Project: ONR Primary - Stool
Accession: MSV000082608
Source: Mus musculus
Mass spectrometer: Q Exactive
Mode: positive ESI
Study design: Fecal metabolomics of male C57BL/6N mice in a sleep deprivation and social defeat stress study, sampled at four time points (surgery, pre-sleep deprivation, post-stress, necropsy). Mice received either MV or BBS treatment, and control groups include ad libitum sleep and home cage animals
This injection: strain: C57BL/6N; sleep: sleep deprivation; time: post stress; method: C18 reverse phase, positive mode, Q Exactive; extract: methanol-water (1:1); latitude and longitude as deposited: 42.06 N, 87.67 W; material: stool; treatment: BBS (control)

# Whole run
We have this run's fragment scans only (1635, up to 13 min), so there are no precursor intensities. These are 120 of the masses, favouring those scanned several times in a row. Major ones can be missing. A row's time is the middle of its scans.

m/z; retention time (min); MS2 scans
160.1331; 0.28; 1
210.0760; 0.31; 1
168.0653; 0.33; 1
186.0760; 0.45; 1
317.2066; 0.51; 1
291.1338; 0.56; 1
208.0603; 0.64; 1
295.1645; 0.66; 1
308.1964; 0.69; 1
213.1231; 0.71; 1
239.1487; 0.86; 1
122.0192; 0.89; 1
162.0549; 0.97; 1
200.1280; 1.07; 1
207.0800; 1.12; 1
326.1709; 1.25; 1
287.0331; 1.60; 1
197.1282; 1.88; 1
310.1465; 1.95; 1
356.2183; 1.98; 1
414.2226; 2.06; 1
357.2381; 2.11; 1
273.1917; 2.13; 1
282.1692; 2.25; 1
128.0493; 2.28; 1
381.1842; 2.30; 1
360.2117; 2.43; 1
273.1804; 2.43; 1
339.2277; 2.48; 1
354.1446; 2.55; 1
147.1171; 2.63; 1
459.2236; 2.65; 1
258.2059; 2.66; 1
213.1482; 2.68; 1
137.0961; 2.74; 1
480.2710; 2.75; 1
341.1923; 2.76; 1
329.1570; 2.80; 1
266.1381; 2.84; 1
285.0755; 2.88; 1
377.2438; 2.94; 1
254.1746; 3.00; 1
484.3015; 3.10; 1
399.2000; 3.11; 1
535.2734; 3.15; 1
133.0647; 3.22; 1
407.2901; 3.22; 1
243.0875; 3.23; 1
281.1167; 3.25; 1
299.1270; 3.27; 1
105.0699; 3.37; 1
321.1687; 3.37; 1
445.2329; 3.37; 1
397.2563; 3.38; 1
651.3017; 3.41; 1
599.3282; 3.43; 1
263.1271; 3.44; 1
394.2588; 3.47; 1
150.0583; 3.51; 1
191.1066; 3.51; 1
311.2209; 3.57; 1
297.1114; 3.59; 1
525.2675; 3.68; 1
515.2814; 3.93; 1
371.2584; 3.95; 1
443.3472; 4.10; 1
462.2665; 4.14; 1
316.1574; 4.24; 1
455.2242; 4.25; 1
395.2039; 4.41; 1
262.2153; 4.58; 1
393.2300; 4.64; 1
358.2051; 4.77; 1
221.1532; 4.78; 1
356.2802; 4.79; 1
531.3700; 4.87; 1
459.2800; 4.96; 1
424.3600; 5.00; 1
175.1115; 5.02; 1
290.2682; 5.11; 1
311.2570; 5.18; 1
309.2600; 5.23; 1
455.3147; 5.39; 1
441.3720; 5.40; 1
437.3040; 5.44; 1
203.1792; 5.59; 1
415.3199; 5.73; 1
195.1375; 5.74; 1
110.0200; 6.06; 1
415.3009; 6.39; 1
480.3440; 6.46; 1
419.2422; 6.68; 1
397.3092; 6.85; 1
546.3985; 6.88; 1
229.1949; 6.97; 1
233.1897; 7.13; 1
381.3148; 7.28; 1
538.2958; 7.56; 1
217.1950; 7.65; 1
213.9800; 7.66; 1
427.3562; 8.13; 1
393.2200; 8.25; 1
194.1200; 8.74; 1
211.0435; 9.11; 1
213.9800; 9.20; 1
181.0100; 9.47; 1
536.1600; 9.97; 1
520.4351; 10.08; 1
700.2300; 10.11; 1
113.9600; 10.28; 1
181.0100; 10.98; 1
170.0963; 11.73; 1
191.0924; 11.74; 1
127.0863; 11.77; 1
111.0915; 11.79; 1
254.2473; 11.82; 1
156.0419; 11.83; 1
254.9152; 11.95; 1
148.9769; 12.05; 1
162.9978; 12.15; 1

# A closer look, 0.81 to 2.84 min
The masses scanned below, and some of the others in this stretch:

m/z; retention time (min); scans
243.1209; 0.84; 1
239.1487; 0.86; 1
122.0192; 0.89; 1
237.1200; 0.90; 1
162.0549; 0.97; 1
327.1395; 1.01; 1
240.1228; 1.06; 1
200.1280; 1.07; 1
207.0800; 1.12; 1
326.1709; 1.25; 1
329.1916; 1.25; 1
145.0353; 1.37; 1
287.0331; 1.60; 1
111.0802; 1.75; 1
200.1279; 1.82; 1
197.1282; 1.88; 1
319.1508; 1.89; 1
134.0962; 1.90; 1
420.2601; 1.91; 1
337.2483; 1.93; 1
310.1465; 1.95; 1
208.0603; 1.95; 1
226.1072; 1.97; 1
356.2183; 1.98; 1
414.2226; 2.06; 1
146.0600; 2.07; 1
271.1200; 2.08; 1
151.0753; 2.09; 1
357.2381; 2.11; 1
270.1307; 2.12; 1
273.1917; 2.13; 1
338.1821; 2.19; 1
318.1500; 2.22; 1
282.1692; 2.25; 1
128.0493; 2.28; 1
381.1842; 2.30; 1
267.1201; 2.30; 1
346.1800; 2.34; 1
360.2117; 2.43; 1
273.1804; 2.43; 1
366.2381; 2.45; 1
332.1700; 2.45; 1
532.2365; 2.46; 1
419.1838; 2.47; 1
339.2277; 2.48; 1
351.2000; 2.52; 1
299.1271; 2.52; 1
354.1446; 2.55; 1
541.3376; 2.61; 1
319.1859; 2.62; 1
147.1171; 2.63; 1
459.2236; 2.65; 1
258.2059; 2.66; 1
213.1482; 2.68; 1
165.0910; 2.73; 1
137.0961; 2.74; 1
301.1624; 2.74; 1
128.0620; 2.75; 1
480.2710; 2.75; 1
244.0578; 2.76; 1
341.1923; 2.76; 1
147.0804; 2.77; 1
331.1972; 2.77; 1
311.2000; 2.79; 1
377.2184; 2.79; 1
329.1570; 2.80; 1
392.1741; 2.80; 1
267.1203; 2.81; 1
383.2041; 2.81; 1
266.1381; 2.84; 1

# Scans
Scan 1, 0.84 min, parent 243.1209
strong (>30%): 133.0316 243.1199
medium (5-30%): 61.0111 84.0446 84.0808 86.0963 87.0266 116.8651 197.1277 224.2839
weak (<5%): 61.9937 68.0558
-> By mass alone: 86.0963 C5H12N+, 84.0808 C5H10N+, 84.0446 C4H6NO+.

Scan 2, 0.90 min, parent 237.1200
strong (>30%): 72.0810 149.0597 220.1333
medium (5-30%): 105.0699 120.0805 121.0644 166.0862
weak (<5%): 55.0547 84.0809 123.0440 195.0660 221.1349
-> Ion formula probably C10H18N2NaO3+. Another ion of the same compound would help confirm this. Estimated probability 0.75.
Peaks:
m/z 166.0862 C9H12NO2+
m/z 149.0597 C9H9O2+
m/z 121.0644 C8H9O+
m/z 120.0805 C8H10N+
m/z 105.0699 C8H9+
m/z 72.0810 C4H10N+

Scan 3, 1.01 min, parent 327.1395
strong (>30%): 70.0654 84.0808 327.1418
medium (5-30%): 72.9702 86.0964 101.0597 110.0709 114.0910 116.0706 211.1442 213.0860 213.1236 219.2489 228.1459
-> Tentative formulas, best first: C11H23N2O9+, score 0.38. By mass alone: 116.0706 C5H10NO2+, 114.0910 C6H12NO+, 110.0709 C5H8N3+, 101.0597 C5H9O2+, 86.0964 C5H12N+, 84.0808 C5H10N+, 70.0654 C4H8N+.

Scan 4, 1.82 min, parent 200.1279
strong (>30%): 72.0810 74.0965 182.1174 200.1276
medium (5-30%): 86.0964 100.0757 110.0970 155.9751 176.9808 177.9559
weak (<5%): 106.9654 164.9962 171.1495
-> The ion is C10H18NO3+. Estimated probability 0.99.
Peaks:
m/z 200.1276 C10H18NO3+ precursor
m/z 182.1174 C10H16NO2+
m/z 110.0970 C7H12N+
m/z 100.0757 C5H10NO+
m/z 86.0964 C5H12N+
m/z 74.0965 C4H12N+
m/z 72.0810 C4H10N+

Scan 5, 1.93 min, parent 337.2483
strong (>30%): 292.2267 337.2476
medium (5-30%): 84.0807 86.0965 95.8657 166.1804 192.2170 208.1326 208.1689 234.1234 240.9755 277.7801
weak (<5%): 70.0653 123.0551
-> Ion formula probably C19H33N2O3+. Estimated probability 0.57.
Peaks:
m/z 337.2476 C19H33N2O3+ precursor
m/z 292.2267 C18H30NO2+
m/z 208.1689 C13H22NO+
m/z 208.1326 C12H18NO2+
m/z 123.0551 C6H7N2O+
m/z 86.0965 C5H12N+
m/z 84.0807 C5H10N+
m/z 70.0653 C4H8N+

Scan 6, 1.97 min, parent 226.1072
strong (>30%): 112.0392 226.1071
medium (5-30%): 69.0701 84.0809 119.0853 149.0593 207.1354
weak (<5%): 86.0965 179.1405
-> Ion formula probably C11H16NO4+. Estimated probability 0.66.
Peaks:
m/z 226.1071 C11H16NO4+ precursor
m/z 149.0593 C9H9O2+
m/z 119.0853 C9H11+
m/z 112.0392 C5H6NO2+
m/z 86.0965 C5H12N+
m/z 84.0809 C5H10N+
m/z 69.0701 C5H9+

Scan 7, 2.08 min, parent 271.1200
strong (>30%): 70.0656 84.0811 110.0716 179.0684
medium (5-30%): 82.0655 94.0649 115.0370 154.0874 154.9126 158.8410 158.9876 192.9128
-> By mass alone: 94.0649 C6H8N+, 84.0811 C5H10N+, 82.0655 C5H8N+, 70.0656 C4H8N+.

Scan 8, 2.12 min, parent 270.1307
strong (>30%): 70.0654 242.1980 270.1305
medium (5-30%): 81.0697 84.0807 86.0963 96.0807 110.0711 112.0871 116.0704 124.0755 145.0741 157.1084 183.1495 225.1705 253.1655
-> By mass alone: 157.1084 C6H13N4O+, 116.0704 C5H10NO2+, 112.0871 C5H10N3+, 110.0711 C5H8N3+, 96.0807 C6H10N+, 86.0963 C5H12N+, 84.0807 C5H10N+, 81.0697 C6H9+, 70.0654 C4H8N+.

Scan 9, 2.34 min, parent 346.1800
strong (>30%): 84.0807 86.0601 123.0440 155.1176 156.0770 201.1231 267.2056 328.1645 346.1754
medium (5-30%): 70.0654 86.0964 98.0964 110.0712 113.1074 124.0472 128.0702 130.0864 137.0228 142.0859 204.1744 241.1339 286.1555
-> By mass alone: 155.1176 C8H15N2O+, 142.0859 C7H12NO2+, 130.0864 C6H12NO2+, 123.0440 C7H7O2+, 113.1074 C6H13N2+, 110.0712 C5H8N3+, 98.0964 C6H12N+, 86.0964 C5H12N+, 86.0601 C4H8NO+, 84.0807 C5H10N+, 70.0654 C4H8N+.

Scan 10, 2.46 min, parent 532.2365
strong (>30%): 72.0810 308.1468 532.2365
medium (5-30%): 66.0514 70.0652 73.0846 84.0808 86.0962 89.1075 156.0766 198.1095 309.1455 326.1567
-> By mass alone: 156.0766 C6H10N3O2+, 89.1075 C4H13N2+, 86.0962 C5H12N+, 84.0808 C5H10N+, 72.0810 C4H10N+, 70.0652 C4H8N+.

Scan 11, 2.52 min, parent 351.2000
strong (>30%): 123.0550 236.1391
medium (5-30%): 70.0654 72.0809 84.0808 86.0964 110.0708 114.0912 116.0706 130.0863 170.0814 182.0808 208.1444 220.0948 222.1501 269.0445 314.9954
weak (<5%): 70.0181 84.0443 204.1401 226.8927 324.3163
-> By mass alone: 170.0814 C8H12NO3+, 130.0863 C6H12NO2+, 123.0550 C6H7N2O+, 116.0706 C5H10NO2+, 114.0912 C6H12NO+, 110.0708 C5H8N3+, 86.0964 C5H12N+, 84.0808 C5H10N+, 72.0809 C4H10N+, 70.0654 C4H8N+.

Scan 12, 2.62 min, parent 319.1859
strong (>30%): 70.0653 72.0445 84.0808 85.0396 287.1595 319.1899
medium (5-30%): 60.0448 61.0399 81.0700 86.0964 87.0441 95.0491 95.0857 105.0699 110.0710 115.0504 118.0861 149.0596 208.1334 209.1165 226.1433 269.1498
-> Tentative formulas, best first: C14H27N2O6+, score 0.64. The first would be C14H26N2O6 as [M+H]+. Under C14H27N2O6+: fragment formulas: 287.1595 C13H23N2O5+, 269.1498 C13H21N2O4+, 226.1433 C12H20NO3+, 209.1165 C12H17O3+, 208.1334 C12H18NO2+, 149.0596 C9H9O2+, 118.0861 C5H12NO2+, 115.0504 C4H7N2O2+, 105.0699 C8H9+, 95.0857 C7H11+, 95.0491 C6H7O+, 86.0964 C5H12N+, 85.0396 C3H5N2O+, 84.0808 C5H10N+, 81.0700 C6H9+, 72.0445 C3H6NO+, 70.0653 C4H8N+, 60.0448 C2H6NO+. Losses from the precursor: CH4O to 287.1595.

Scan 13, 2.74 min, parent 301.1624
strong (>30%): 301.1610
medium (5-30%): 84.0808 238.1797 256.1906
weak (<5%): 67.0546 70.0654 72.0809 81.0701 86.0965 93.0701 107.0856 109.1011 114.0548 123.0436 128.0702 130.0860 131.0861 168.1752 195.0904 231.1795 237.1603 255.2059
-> By mass alone: 130.0860 C6H12NO2+, 114.0548 C5H8NO2+, 107.0856 C8H11+, 93.0701 C7H9+, 86.0965 C5H12N+, 84.0808 C5H10N+, 81.0701 C6H9+, 72.0809 C4H10N+, 70.0654 C4H8N+, 67.0546 C5H7+.

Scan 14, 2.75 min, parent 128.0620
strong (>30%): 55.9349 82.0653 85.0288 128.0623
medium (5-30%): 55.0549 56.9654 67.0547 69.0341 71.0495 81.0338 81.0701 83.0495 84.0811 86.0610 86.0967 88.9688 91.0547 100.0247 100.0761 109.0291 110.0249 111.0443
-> Reads as inorganic or metal-containing ion. A better scan would help confirm this. Estimated probability 0.78.

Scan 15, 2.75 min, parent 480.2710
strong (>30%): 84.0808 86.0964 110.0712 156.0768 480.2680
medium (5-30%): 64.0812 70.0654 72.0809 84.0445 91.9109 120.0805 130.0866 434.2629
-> Tentative formulas, best first: C24H38N3O7+, score 0.18. By mass alone: 156.0768 C6H10N3O2+, 130.0866 C6H12NO2+, 120.0805 C8H10N+, 110.0712 C5H8N3+, 86.0964 C5H12N+, 84.0808 C5H10N+, 84.0445 C4H6NO+, 72.0809 C4H10N+, 70.0654 C4H8N+.

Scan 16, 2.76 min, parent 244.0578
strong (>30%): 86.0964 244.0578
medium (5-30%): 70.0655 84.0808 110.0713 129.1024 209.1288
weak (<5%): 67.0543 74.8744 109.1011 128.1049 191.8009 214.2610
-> Ion formula probably C11H11NNaO4+. Another ion of the same compound would help confirm this.

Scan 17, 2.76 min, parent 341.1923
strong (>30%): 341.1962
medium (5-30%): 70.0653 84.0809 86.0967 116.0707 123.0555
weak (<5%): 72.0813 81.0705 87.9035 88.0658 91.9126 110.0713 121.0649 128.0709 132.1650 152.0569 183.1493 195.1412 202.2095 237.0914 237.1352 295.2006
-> Tentative formulas, best first: C14H25N6O4+, score 0.17. By mass alone: 128.0709 C6H10NO2+, 123.0555 C6H7N2O+, 121.0649 C8H9O+, 116.0707 C5H10NO2+, 110.0713 C5H8N3+, 86.0967 C5H12N+, 84.0809 C5H10N+, 81.0705 C6H9+, 72.0813 C4H10N+, 70.0653 C4H8N+.

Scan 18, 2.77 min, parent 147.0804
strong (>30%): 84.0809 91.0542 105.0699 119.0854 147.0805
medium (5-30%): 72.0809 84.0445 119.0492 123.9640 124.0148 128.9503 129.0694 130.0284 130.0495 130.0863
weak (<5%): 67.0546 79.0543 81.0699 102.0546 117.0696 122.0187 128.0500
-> Losses from the precursor: CO to 119.0854, C2H4 to 119.0492, C2H2O to 105.0699. By mass alone: 129.0694 C10H9+, 119.0854 C9H11+, 105.0699 C8H9+, 91.0542 C7H7+, 84.0809 C5H10N+, 72.0809 C4H10N+.

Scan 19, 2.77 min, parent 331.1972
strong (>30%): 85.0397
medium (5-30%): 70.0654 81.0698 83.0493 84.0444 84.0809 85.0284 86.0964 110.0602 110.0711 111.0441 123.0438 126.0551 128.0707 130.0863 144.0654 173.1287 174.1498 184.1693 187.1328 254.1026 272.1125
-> Ion formula probably C14H27N4O5+. Estimated probability 0.53.
Peaks:
m/z 187.1328 C10H19O3+
m/z 184.1693 C11H22NO+
m/z 173.1287 C8H17N2O2+
m/z 144.0654 C6H10NO3+
m/z 130.0863 C6H12NO2+
m/z 128.0707 C6H10NO2+
m/z 126.0551 C6H8NO2+
m/z 123.0438 C7H7O2+
m/z 111.0441 C6H7O2+
m/z 110.0711 C5H8N3+
m/z 110.0602 C6H8NO+
m/z 86.0964 C5H12N+
m/z 85.0397 C3H5N2O+
m/z 85.0284 C4H5O2+
m/z 84.0809 C5H10N+
m/z 84.0444 C4H6NO+
m/z 83.0493 C5H7O+
m/z 81.0698 C6H9+
m/z 70.0654 C4H8N+
Structure candidates for C14H26N4O5 [M+H]+, most likely first:
0.07 prolylseryllysine, NCCCCC(NC(=O)C(CO)NC(=O)C1CCCN1)C(=O)O
0.05 Lys-Pro-Ser, NCCCCC(N)C(=O)N1CCCC1C(=O)NC(CO)C(=O)O
0.88 not listed

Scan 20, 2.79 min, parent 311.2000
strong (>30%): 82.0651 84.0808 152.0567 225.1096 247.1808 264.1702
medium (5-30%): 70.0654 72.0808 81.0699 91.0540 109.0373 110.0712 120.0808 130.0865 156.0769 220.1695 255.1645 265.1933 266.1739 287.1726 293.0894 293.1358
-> By mass alone: 120.0808 C8H10N+, 110.0712 C5H8N3+, 91.0540 C7H7+, 84.0808 C5H10N+, 82.0651 C5H8N+, 81.0699 C6H9+, 72.0808 C4H10N+, 70.0654 C4H8N+.

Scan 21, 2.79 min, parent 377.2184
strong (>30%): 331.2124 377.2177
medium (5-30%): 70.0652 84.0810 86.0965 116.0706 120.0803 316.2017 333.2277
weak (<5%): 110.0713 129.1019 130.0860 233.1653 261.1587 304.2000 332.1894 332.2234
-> Tentative formulas, best first: C19H29N4O4+, score 0.57. The first would be C19H28N4O4 as [M+H]+. Under C19H29N4O4+: fragment formulas: 333.2277 C18H29N4O2+, 331.2124 C18H27N4O2+, 316.2017 C18H26N3O2+, 120.0803 C8H10N+, 116.0706 C5H10NO2+, 86.0965 C5H12N+, 84.0810 C5H10N+, 70.0652 C4H8N+. Losses from the precursor: CH2O2 to 331.2124.

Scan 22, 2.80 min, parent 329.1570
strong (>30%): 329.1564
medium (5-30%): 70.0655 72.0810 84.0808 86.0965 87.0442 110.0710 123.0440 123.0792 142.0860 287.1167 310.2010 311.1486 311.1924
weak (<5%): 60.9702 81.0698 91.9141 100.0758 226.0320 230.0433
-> By mass alone: 142.0860 C7H12NO2+, 123.0440 C7H7O2+, 110.0710 C5H8N3+, 100.0758 C5H10NO+, 87.0442 C4H7O2+, 86.0965 C5H12N+, 84.0808 C5H10N+, 81.0698 C6H9+, 72.0810 C4H10N+, 70.0655 C4H8N+.

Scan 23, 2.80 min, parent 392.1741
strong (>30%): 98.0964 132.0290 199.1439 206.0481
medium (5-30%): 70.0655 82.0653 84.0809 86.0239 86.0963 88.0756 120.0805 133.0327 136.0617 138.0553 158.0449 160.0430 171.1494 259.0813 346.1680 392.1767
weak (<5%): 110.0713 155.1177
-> Losses from the precursor: CH2O2 to 346.1680. By mass alone: 171.1494 C9H19N2O+, 158.0449 C6H8NO4+, 138.0553 C7H8NO2+, 136.0617 C5H6N5+, 120.0805 C8H10N+, 98.0964 C6H12N+, 88.0756 C4H10NO+, 86.0963 C5H12N+, 86.0239 C3H4NO2+, 84.0809 C5H10N+, 82.0653 C5H8N+, 70.0655 C4H8N+.

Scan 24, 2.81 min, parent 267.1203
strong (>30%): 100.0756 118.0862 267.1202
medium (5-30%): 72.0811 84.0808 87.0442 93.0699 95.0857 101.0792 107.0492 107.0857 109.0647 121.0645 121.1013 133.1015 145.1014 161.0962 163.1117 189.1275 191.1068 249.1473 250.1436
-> By mass alone: 121.1013 C9H13+, 118.0862 C5H12NO2+, 109.0647 C7H9O+, 107.0857 C8H11+, 100.0756 C5H10NO+, 95.0857 C7H11+, 93.0699 C7H9+, 87.0442 C4H7O2+, 84.0808 C5H10N+, 72.0811 C4H10N+.

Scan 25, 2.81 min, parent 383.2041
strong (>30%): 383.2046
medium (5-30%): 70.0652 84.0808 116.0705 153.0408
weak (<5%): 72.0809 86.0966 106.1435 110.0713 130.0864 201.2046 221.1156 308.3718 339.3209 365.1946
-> Tentative formulas, best first: C14H32N4O6P+, score 0.54. The first would be C14H31N4O6P as [M+H]+. Under C14H32N4O6P+: peaks explained: 365.1946 C14H30N4O5P+, 153.0408 C5H5N4O2+, 130.0864 C6H12NO2+, 116.0705 C5H10NO2+, 110.0713 C5H8N3+, 86.0966 C5H12N+, 84.0808 C5H10N+, 72.0809 C4H10N+, 70.0652 C4H8N+. Losses from the precursor: H2O to 365.1946.

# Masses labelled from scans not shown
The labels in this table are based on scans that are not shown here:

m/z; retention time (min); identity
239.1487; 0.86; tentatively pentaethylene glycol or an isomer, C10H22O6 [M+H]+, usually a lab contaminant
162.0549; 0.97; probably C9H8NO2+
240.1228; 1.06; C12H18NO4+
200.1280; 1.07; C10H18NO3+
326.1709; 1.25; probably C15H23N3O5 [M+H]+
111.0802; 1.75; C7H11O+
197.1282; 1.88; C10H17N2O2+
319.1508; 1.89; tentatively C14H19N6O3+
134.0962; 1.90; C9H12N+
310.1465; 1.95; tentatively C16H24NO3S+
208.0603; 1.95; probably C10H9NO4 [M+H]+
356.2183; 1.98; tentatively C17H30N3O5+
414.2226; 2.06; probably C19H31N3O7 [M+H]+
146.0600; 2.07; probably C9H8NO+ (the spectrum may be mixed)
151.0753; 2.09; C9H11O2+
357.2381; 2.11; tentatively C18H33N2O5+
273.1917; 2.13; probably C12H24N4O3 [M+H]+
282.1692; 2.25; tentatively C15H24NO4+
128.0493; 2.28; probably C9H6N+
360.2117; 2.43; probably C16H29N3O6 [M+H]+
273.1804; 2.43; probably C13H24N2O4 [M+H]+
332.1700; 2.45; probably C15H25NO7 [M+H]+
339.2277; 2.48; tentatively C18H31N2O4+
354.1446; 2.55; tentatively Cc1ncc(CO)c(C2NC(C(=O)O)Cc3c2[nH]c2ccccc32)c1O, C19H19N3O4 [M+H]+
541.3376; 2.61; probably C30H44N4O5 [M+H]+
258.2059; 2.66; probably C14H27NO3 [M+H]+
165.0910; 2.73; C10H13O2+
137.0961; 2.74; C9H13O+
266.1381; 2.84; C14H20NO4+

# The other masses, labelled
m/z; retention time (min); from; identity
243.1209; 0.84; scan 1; unknown
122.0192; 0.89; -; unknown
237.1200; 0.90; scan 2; tentatively C10H18N2NaO3+
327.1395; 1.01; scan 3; unknown
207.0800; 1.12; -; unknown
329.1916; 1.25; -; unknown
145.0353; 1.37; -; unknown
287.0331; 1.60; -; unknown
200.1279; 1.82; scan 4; C10H18NO3+
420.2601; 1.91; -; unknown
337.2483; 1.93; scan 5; tentatively C19H33N2O3+
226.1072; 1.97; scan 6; tentatively C11H16NO4+
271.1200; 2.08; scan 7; unknown
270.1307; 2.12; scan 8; unknown
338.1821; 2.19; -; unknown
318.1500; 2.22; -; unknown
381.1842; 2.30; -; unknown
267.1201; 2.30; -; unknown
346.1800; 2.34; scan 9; unknown
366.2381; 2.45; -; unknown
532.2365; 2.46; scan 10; unknown
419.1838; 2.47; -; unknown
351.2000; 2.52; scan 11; unknown
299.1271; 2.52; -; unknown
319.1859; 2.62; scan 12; unknown
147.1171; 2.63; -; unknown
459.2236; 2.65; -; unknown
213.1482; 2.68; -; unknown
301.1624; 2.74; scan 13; unknown
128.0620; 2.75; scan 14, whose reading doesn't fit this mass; unknown
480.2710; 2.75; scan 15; unknown
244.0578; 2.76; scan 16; tentatively C11H11NNaO4+
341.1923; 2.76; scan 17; unknown
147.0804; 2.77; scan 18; unknown
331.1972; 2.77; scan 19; tentatively C14H27N4O5+
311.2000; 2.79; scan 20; unknown
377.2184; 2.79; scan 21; unknown
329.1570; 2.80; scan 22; unknown
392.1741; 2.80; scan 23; unknown
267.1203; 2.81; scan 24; unknown
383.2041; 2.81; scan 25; unknown